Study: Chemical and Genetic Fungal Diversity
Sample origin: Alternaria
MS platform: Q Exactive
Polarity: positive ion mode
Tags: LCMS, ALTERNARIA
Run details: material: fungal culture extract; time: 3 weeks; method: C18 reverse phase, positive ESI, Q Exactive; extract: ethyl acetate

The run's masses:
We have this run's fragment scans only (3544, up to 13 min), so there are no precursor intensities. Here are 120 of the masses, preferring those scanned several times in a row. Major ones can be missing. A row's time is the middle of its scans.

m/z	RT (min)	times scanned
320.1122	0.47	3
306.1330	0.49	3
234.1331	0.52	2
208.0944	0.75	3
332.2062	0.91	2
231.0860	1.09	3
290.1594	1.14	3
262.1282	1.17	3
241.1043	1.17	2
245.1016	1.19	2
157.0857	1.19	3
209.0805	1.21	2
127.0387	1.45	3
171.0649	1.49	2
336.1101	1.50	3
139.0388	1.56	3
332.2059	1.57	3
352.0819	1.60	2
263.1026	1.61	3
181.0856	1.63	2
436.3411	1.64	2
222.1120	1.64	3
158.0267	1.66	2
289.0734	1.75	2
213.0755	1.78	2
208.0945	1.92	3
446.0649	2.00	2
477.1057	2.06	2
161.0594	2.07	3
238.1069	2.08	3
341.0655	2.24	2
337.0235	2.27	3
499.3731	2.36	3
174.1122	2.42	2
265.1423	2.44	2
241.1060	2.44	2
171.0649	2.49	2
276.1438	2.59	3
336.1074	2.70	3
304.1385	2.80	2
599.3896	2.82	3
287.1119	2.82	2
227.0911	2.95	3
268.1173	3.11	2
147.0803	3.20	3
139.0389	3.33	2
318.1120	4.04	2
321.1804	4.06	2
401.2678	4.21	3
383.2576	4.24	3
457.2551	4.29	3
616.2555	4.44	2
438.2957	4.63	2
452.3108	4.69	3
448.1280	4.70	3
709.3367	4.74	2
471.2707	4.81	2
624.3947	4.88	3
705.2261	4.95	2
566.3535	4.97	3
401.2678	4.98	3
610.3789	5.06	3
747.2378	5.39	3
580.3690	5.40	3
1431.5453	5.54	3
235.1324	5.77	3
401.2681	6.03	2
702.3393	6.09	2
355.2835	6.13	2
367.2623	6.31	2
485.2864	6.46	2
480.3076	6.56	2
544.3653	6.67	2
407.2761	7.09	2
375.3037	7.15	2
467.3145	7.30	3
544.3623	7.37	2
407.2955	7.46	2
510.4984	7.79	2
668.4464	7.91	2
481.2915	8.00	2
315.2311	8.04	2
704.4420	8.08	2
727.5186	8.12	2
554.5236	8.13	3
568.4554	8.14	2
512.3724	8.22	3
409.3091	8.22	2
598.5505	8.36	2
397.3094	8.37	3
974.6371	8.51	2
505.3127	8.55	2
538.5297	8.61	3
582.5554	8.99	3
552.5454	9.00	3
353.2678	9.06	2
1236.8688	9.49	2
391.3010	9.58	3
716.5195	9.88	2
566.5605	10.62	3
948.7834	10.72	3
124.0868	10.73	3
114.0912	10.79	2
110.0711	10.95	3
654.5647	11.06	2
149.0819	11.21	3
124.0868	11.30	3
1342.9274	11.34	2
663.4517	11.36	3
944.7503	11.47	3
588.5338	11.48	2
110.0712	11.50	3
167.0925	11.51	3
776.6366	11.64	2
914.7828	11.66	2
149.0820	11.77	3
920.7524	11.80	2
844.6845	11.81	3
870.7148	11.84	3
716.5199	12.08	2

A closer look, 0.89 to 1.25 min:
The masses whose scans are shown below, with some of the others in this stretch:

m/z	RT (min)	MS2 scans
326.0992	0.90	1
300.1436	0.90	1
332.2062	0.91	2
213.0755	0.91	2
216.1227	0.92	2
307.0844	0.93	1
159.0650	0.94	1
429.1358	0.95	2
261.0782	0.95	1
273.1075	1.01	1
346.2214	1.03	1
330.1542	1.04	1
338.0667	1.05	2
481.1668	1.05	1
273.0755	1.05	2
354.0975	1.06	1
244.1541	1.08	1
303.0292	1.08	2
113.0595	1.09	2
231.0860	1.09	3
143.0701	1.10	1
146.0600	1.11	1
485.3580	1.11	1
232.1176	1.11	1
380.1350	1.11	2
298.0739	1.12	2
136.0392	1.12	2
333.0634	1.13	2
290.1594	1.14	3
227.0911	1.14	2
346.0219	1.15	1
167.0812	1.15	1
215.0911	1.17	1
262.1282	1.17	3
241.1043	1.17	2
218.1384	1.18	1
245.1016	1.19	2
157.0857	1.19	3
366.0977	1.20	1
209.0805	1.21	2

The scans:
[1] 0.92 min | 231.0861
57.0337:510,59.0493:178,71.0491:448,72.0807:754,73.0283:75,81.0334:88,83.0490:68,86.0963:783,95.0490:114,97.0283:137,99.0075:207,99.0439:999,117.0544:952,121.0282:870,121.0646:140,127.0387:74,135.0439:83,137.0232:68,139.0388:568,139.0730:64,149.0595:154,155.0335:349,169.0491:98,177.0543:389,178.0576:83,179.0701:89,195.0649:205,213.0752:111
Neutral losses: H2O to 213.0752, 2 H2O to 195.0649, 3 H2O to 177.0543, C5H8O4 to 99.0439. Low-mass fragments fit 155.0335 C7H7O4+, 139.0388 C7H7O3+, 127.0387 C6H7O3+, 121.0646 C8H9O+, 117.0544 C5H9O3+, 99.0439 C5H7O2+, 99.0075 C4H3O3+, 97.0283 C5H5O2+, 95.0490 C6H7O+, 83.0490 C5H7O+, 81.0334 C5H5O+, 73.0283 C3H5O2+, 72.0807 C4H10N+, 71.0491 C4H7O+, 59.0493 C3H7O+, 57.0337 C3H5O+.

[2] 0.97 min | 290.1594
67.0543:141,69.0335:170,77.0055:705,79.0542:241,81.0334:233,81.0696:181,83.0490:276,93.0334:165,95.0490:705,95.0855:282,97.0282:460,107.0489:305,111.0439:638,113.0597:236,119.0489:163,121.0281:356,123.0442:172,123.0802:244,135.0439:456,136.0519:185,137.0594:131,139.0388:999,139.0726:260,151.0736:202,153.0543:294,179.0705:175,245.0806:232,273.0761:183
C13H24NO6+; most likely C13H20O6 as [M+NH4]+. No structure assigned. This scan alone may not settle the call. Estimated probability 0.85.
Peak assignments:
67.0543: C5H7+
69.0335: C4H5O+
79.0542: C6H7+
81.0334: C5H5O+
81.0696: C6H9+
83.0490: C5H7O+
93.0334: C6H5O+
95.0490: C6H7O+
95.0855: C7H11+
97.0282: C5H5O2+
107.0489: C7H7O+
111.0439: C6H7O2+
113.0597: C6H9O2+
119.0489: C8H7O+
121.0281: C7H5O2+
123.0442: C7H7O2+
123.0802: C8H11O+
135.0439: C8H7O2+
136.0519: C8H8O2+•
137.0594: C8H9O2+
139.0388: C7H7O3+
153.0543: C8H9O3+
179.0705: C10H11O3+

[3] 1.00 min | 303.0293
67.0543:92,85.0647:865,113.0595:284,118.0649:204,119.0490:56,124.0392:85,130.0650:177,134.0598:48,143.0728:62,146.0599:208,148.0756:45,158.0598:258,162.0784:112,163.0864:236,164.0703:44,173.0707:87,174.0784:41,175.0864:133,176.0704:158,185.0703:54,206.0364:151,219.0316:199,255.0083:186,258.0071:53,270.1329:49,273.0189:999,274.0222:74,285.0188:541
C12H13Cl2N2O3+; most likely C12H12Cl2N2O3 as [M+H]+. No structure assigned. Estimated probability 0.90.
Peak assignments:
67.0543: C5H7+
85.0647: C5H9O+
113.0595: C6H9O2+
118.0649: C8H8N+
119.0490: C8H7O+
124.0392: C6H6NO2+
130.0650: C9H8N+
134.0598: C8H8NO+
146.0599: C9H8NO+
148.0756: C9H10NO+
158.0598: C10H8NO+
162.0784: C9H10N2O+•
163.0864: C9H11N2O+
164.0703: C9H10NO2+
173.0707: C10H9N2O+
175.0864: C10H11N2O+
176.0704: C10H10NO2+
185.0703: C11H9N2O+
206.0364: C11H9ClNO+ (CH4ClNO2 lost)
219.0316: C11H8ClN2O+
255.0083: C11H9Cl2N2O+ (CH4O2 lost)
258.0071: C11H10Cl2NO2+ (CH3NO lost)
273.0189: C11H11Cl2N2O2+ (CH2O lost)
285.0188: C12H11Cl2N2O2+ (H2O lost)

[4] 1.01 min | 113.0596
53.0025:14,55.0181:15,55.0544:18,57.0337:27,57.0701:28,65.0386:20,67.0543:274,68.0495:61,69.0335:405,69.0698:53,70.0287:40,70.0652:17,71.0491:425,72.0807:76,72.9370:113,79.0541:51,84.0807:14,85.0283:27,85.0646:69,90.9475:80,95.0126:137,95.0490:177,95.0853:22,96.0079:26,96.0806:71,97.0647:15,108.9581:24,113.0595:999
Ion formula C6H9O2+; adduct and structure open. Estimated probability 1.00.
Structure candidates for C6H10O3 [M+H-H2O]+, most likely first:
(Hydroxyethyl)methacrylate, C=C(C)C(=O)OCCO, p=14%
not listed, p=86%
Peak assignments:
55.0544: C4H7+ (C2H2O2 lost)
57.0337: C3H5O+ (C3H4O lost)
57.0701: C4H9+ (C2O2 lost)
65.0386: C5H5+ (CH4O2 lost)
67.0543: C5H7+ (CH2O2 lost)
69.0335: C4H5O+ (C2H4O lost)
69.0698: C5H9+ (CO2 lost)
71.0491: C4H7O+ (C2H2O lost)
85.0283: C4H5O2+ (C2H4 lost)
85.0646: C5H9O+ (CO lost)
95.0490: C6H7O+ (H2O lost)
113.0595: precursor

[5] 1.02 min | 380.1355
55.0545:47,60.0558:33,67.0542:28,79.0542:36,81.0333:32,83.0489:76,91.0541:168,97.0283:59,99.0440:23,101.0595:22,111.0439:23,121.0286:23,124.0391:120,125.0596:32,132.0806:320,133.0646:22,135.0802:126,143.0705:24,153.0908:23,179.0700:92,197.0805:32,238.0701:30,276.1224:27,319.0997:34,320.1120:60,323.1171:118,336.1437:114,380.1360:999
Low-mass fragments fit 143.0705 C7H11O3+, 135.0802 C9H11O+, 132.0806 C9H10N+, 125.0596 C7H9O2+, 124.0391 C6H6NO2+, 111.0439 C6H7O2+, 101.0595 C5H9O2+, 99.0440 C5H7O2+, 97.0283 C5H5O2+, 91.0541 C7H7+, 83.0489 C5H7O+, 81.0333 C5H5O+, 79.0542 C6H7+, 67.0542 C5H7+, 55.0545 C4H7+. Often a marker: 91.0541 (benzyl or tropylium); isomers are possible.

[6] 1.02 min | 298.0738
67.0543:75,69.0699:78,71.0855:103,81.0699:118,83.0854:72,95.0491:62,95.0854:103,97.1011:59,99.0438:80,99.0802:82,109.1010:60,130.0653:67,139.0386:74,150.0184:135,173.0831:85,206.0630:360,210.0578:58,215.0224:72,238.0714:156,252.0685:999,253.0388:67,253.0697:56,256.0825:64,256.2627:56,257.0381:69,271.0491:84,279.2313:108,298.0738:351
C13H16NO5S+; most likely C13H15NO5S as [M+H]+. No structure assigned. Estimated probability 0.87.
Peak assignments:
67.0543: C5H7+
69.0699: C5H9+
71.0855: C5H11+
81.0699: C6H9+
83.0854: C6H11+
95.0491: C6H7O+
95.0854: C7H11+
97.1011: C7H13+
99.0438: C5H7O2+
99.0802: C6H11O+
109.1010: C8H13+
130.0653: C9H8N+
139.0386: C7H7O3+
150.0184: C7H4NO3+
206.0630: C11H12NOS+ (C2H4O4 lost)
210.0578: C10H12NO2S+ (C3H4O3 lost)
238.0714: C11H12NO5+ (C2H4S lost)
252.0685: C12H14NO3S+ (CH2O2 lost)
298.0738: precursor

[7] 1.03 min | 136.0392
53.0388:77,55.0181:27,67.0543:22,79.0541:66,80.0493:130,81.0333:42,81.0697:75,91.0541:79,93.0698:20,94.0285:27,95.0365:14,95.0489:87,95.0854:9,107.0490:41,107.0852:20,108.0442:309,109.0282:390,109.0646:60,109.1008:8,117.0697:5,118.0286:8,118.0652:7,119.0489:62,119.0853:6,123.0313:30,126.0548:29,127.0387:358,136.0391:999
Ion formula C7H6NO2+; adduct and structure open. Estimated probability 0.98.
Peak assignments:
53.0388: C4H5+ (C3HNO2 lost)
55.0181: C3H3O+ (C4H3NO lost)
80.0493: C5H6N+ (C2O2 lost)
81.0333: C5H5O+ (C2HNO lost)
94.0285: C5H4NO+ (C2H2O lost)
108.0442: C6H6NO+ (CO lost)
109.0282: C6H5O2+ (HCN lost)
136.0391: precursor

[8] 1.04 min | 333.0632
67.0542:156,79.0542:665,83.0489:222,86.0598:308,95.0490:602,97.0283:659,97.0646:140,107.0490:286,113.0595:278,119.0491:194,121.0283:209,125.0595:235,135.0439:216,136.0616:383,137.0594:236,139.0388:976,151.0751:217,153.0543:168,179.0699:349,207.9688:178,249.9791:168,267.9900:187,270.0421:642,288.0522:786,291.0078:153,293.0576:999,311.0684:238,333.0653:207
Low-mass fragments fit 153.0543 C8H9O3+, 139.0388 C7H7O3+, 125.0595 C7H9O2+, 113.0595 C6H9O2+, 107.0490 C7H7O+, 97.0646 C6H9O+, 97.0283 C5H5O2+, 95.0490 C6H7O+, 86.0598 C4H8NO+, 83.0489 C5H7O+, 79.0542 C6H7+, 67.0542 C5H7+.

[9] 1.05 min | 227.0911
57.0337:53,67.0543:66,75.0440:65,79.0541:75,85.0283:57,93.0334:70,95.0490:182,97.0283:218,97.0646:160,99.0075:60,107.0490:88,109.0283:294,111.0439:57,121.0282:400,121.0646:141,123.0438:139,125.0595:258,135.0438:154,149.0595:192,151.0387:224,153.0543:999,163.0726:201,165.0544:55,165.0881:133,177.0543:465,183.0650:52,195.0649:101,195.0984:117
C11H15O5+; most likely C11H14O5 as [M+H]+. No structure assigned. Estimated probability 0.76.
Structure candidates for C11H14O5 [M+H]+, most likely first:
Sarracenin, COC(=O)C1=COC2OC3CC1C2C(C)O3, p=18%
COC(=O)C1=COC2OC3OC(C)CC2C13, p=6%
(2'-oxodelitpyrone A, CCC(=O)C(O)c1c(OC)cc(=O)oc1C, p=3%
not listed, p=73%
Peak assignments:
57.0337: C3H5O+
67.0543: C5H7+
75.0440: C3H7O2+
79.0541: C6H7+
85.0283: C4H5O2+
93.0334: C6H5O+
95.0490: C6H7O+
97.0283: C5H5O2+
97.0646: C6H9O+
99.0075: C4H3O3+
107.0490: C7H7O+
109.0283: C6H5O2+
111.0439: C6H7O2+
121.0282: C7H5O2+
121.0646: C8H9O+
123.0438: C7H7O2+
125.0595: C7H9O2+
135.0438: C8H7O2+ (C3H8O3 lost)
149.0595: C9H9O2+ (C2H6O3 lost)
151.0387: C8H7O3+ (C3H8O2 lost)
153.0543: C8H9O3+ (C3H6O2 lost)
165.0544: C9H9O3+ (C2H6O2 lost)
177.0543: C10H9O3+
183.0650: C9H11O4+ (C2H4O lost)
195.0649: C10H11O4+ (CH4O lost)

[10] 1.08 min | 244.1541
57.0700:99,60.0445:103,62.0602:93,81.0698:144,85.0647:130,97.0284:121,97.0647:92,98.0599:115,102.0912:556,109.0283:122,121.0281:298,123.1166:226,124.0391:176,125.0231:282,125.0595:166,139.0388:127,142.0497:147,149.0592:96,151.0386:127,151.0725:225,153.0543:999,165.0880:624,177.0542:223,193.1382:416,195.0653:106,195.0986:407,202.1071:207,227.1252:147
Ion formula C12H22NO4+; adduct and structure open. This scan alone may not settle the call.

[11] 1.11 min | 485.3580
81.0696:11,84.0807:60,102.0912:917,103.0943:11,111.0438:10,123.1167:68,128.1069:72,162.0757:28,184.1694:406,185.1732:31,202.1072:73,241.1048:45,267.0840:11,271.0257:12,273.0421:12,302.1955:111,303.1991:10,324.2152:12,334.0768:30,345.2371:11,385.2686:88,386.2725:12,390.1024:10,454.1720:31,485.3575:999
C26H49N2O6+; most likely C26H48N2O6 as [M+H]+. No structure assigned. Estimated probability 0.97.
Structure candidates for C26H48N2O6 [M+H]+, most likely first:
CC1(C)CC(OC(=O)CCC(=O)OC2CC(C)(C)N(CCO)C(C)(C)C2)CC(C)(C)N1CCO, p=49%
CCON1C(C)(C)CC(OC(=O)CCC(=O)OC2CC(C)(C)N(OCC)C(C)(C)C2)CC1(C)C, p=5%
not listed, p=46%
Peak assignments:
84.0807: C5H10N+
102.0912: C5H12NO+
123.1167: C9H15+
128.1069: C7H14NO+
184.1694: C11H22NO+
202.1072: C9H16NO4+
302.1955: C15H28NO5+
385.2686: C20H37N2O5+
485.3575: precursor

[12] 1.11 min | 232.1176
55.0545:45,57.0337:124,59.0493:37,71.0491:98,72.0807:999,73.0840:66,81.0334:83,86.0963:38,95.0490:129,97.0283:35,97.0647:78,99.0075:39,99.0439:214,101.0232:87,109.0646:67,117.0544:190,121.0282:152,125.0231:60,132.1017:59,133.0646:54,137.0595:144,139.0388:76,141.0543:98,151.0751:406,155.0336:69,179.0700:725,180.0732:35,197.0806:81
Ion formula C10H18NO5+; adduct and structure open. Estimated probability 1.00.
Peak assignments:
55.0545: C4H7+
57.0337: C3H5O+
71.0491: C4H7O+
81.0334: C5H5O+
95.0490: C6H7O+
97.0647: C6H9O+
99.0439: C5H7O2+
101.0232: C4H5O3+
109.0646: C7H9O+
117.0544: C5H9O3+
121.0282: C7H5O2+
125.0231: C6H5O3+
133.0646: C9H9O+
137.0595: C8H9O2+
139.0388: C7H7O3+
141.0543: C7H9O3+ (C3H9NO2 lost)
151.0751: C9H11O2+
155.0336: C7H7O4+
179.0700: C10H11O3+ (2 H2O + NH3 lost)
197.0806: C10H13O4+ (H2O + NH3 lost)

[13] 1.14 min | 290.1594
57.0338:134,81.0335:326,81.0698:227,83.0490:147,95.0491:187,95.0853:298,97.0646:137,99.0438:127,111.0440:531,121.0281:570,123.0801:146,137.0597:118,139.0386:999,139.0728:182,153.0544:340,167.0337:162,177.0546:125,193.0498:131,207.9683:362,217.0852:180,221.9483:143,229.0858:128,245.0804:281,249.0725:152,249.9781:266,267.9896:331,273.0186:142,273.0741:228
C13H24NO6+; most likely C13H20O6 as [M+NH4]+. No structure assigned. This scan alone may not settle the call. Estimated probability 0.87.
Peak assignments:
57.0338: C3H5O+
81.0335: C5H5O+
81.0698: C6H9+
83.0490: C5H7O+
95.0491: C6H7O+
95.0853: C7H11+
97.0646: C6H9O+
99.0438: C5H7O2+
111.0440: C6H7O2+
121.0281: C7H5O2+
123.0801: C8H11O+
137.0597: C8H9O2+
139.0386: C7H7O3+
153.0544: C8H9O3+
177.0546: C10H9O3+

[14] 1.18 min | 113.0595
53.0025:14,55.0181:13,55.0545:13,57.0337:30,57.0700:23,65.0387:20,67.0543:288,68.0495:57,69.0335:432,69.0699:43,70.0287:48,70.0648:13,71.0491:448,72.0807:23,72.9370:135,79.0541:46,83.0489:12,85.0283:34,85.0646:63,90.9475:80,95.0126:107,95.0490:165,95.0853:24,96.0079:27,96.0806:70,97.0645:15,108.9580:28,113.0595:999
Ion formula C6H9O2+; adduct and structure open. Estimated probability 1.00.
Structure candidates for C6H10O3 [M+H-H2O]+, most likely first:
(Hydroxyethyl)methacrylate, C=C(C)C(=O)OCCO, p=14%
not listed, p=86%
Peak assignments:
57.0337: C3H5O+ (C3H4O lost)
57.0700: C4H9+ (C2O2 lost)
65.0387: C5H5+ (CH4O2 lost)
67.0543: C5H7+ (CH2O2 lost)
69.0335: C4H5O+ (C2H4O lost)
69.0699: C5H9+ (CO2 lost)
71.0491: C4H7O+ (C2H2O lost)
85.0283: C4H5O2+ (C2H4 lost)
85.0646: C5H9O+ (CO lost)
95.0490: C6H7O+ (H2O lost)
113.0595: precursor

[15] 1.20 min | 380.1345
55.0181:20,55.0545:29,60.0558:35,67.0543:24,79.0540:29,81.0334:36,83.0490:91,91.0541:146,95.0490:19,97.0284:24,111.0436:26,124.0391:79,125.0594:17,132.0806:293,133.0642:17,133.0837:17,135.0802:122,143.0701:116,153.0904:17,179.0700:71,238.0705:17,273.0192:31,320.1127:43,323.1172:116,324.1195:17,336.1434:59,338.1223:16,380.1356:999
Tentative formulas, best first: C18H22NO8+, score 0.46. Neutral losses: C2H4O2 to 320.1127. Low-mass fragments fit 143.0701 C7H11O3+, 135.0802 C9H11O+, 132.0806 C9H10N+, 125.0594 C7H9O2+, 124.0391 C6H6NO2+, 111.0436 C6H7O2+, 97.0284 C5H5O2+, 95.0490 C6H7O+, 91.0541 C7H7+, 83.0490 C5H7O+, 81.0334 C5H5O+, 79.0540 C6H7+, 67.0543 C5H7+, 55.0545 C4H7+, 55.0181 C3H3O+. Often a marker: 91.0541 (benzyl or tropylium); isomers are possible.

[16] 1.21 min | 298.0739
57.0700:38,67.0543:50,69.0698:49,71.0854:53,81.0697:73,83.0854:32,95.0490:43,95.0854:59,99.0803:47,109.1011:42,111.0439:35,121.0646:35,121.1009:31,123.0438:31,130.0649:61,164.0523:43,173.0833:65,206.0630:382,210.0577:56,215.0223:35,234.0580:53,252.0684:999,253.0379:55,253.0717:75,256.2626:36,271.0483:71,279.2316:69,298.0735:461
C13H16NO5S+; most likely C13H15NO5S as [M+H]+. No structure assigned. Estimated probability 0.90.
Peak assignments:
67.0543: C5H7+
69.0698: C5H9+
71.0854: C5H11+
81.0697: C6H9+
95.0490: C6H7O+
95.0854: C7H11+
99.0803: C6H11O+
109.1011: C8H13+
130.0649: C9H8N+
164.0523: C9H10NS+
206.0630: C11H12NOS+ (C2H4O4 lost)
210.0577: C10H12NO2S+ (C3H4O3 lost)
234.0580: C12H12NO2S+ (CH2O2 + H2O lost)
252.0684: C12H14NO3S+ (CH2O2 lost)
298.0735: precursor

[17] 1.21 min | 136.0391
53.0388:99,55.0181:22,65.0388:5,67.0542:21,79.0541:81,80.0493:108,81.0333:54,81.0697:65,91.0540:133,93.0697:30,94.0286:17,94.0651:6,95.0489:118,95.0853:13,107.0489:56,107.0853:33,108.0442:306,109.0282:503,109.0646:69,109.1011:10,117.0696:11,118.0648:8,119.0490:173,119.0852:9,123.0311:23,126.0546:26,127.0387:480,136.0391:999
Ion formula C7H6NO2+; adduct and structure open.

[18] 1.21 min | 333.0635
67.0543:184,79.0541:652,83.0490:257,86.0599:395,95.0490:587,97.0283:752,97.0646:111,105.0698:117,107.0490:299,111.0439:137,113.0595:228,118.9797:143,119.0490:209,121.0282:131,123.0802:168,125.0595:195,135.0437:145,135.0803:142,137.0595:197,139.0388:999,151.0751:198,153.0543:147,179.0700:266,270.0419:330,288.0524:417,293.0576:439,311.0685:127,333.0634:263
Low-mass fragments fit 153.0543 C8H9O3+, 139.0388 C7H7O3+, 137.0595 C8H9O2+, 135.0803 C9H11O+, 125.0595 C7H9O2+, 123.0802 C8H11O+, 113.0595 C6H9O2+, 111.0439 C6H7O2+, 107.0490 C7H7O+, 105.0698 C8H9+, 97.0646 C6H9O+, 97.0283 C5H5O2+, 95.0490 C6H7O+, 86.0599 C4H8NO+, 83.0490 C5H7O+, 79.0541 C6H7+, 67.0543 C5H7+.

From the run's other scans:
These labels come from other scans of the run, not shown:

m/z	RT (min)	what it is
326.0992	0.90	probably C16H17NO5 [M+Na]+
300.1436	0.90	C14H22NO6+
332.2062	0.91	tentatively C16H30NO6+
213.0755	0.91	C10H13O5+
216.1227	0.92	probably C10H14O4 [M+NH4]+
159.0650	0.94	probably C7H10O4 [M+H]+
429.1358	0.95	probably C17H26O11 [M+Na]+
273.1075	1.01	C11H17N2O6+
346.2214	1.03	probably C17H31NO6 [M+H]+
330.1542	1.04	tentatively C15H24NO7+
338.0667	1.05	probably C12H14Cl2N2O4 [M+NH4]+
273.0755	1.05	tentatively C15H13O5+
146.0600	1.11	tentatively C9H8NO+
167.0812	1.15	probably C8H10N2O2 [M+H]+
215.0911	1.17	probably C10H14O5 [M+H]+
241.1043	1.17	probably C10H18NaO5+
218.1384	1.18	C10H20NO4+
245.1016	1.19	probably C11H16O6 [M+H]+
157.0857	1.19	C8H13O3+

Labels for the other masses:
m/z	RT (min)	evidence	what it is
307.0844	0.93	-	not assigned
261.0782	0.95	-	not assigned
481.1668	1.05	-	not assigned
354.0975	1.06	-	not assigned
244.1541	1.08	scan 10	probably C12H22NO4+
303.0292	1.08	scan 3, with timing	probably [M+H-H2O]+ of the molecule that gives 338.0667 (C12H14Cl2N2O4)
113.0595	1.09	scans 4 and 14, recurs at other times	C6H9O2+ (perhaps background, or a peak's tail)
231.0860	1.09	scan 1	not assigned
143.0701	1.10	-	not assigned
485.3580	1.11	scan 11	probably C26H48N2O6 [M+H]+
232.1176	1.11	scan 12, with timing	probably [M+NH4]+ of the molecule that gives 215.0911 (C10H14O5)
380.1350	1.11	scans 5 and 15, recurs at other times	not assigned (perhaps background, or a peak's tail)
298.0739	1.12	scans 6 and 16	probably C13H15NO5S [M+H]+
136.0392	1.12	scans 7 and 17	C7H6NO2+
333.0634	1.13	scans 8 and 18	not assigned
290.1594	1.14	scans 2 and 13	probably C13H20O6 [M+NH4]+
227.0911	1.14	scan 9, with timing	probably [M+H-H2O]+ of the molecule that gives 245.1016 (C11H16O6)
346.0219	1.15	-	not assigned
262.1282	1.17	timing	probably [M+NH4]+ of the molecule that gives 245.1016 (C11H16O6)
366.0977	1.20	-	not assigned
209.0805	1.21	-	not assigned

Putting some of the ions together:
- At 1.05 min, 2 masses probably come from one molecule, C12H14Cl2N2O4: 338.0667 [M+NH4]+ and 303.0292 [M+H-H2O]+.
- At 1.17 min, 2 masses probably come from one molecule, C10H14O5: 215.0911 [M+H]+ and 232.1176 [M+NH4]+.
- At 1.19 min, 3 masses probably come from one molecule, C11H16O6: 245.1016 [M+H]+, 262.1282 [M+NH4]+ and 227.0911 [M+H-H2O]+.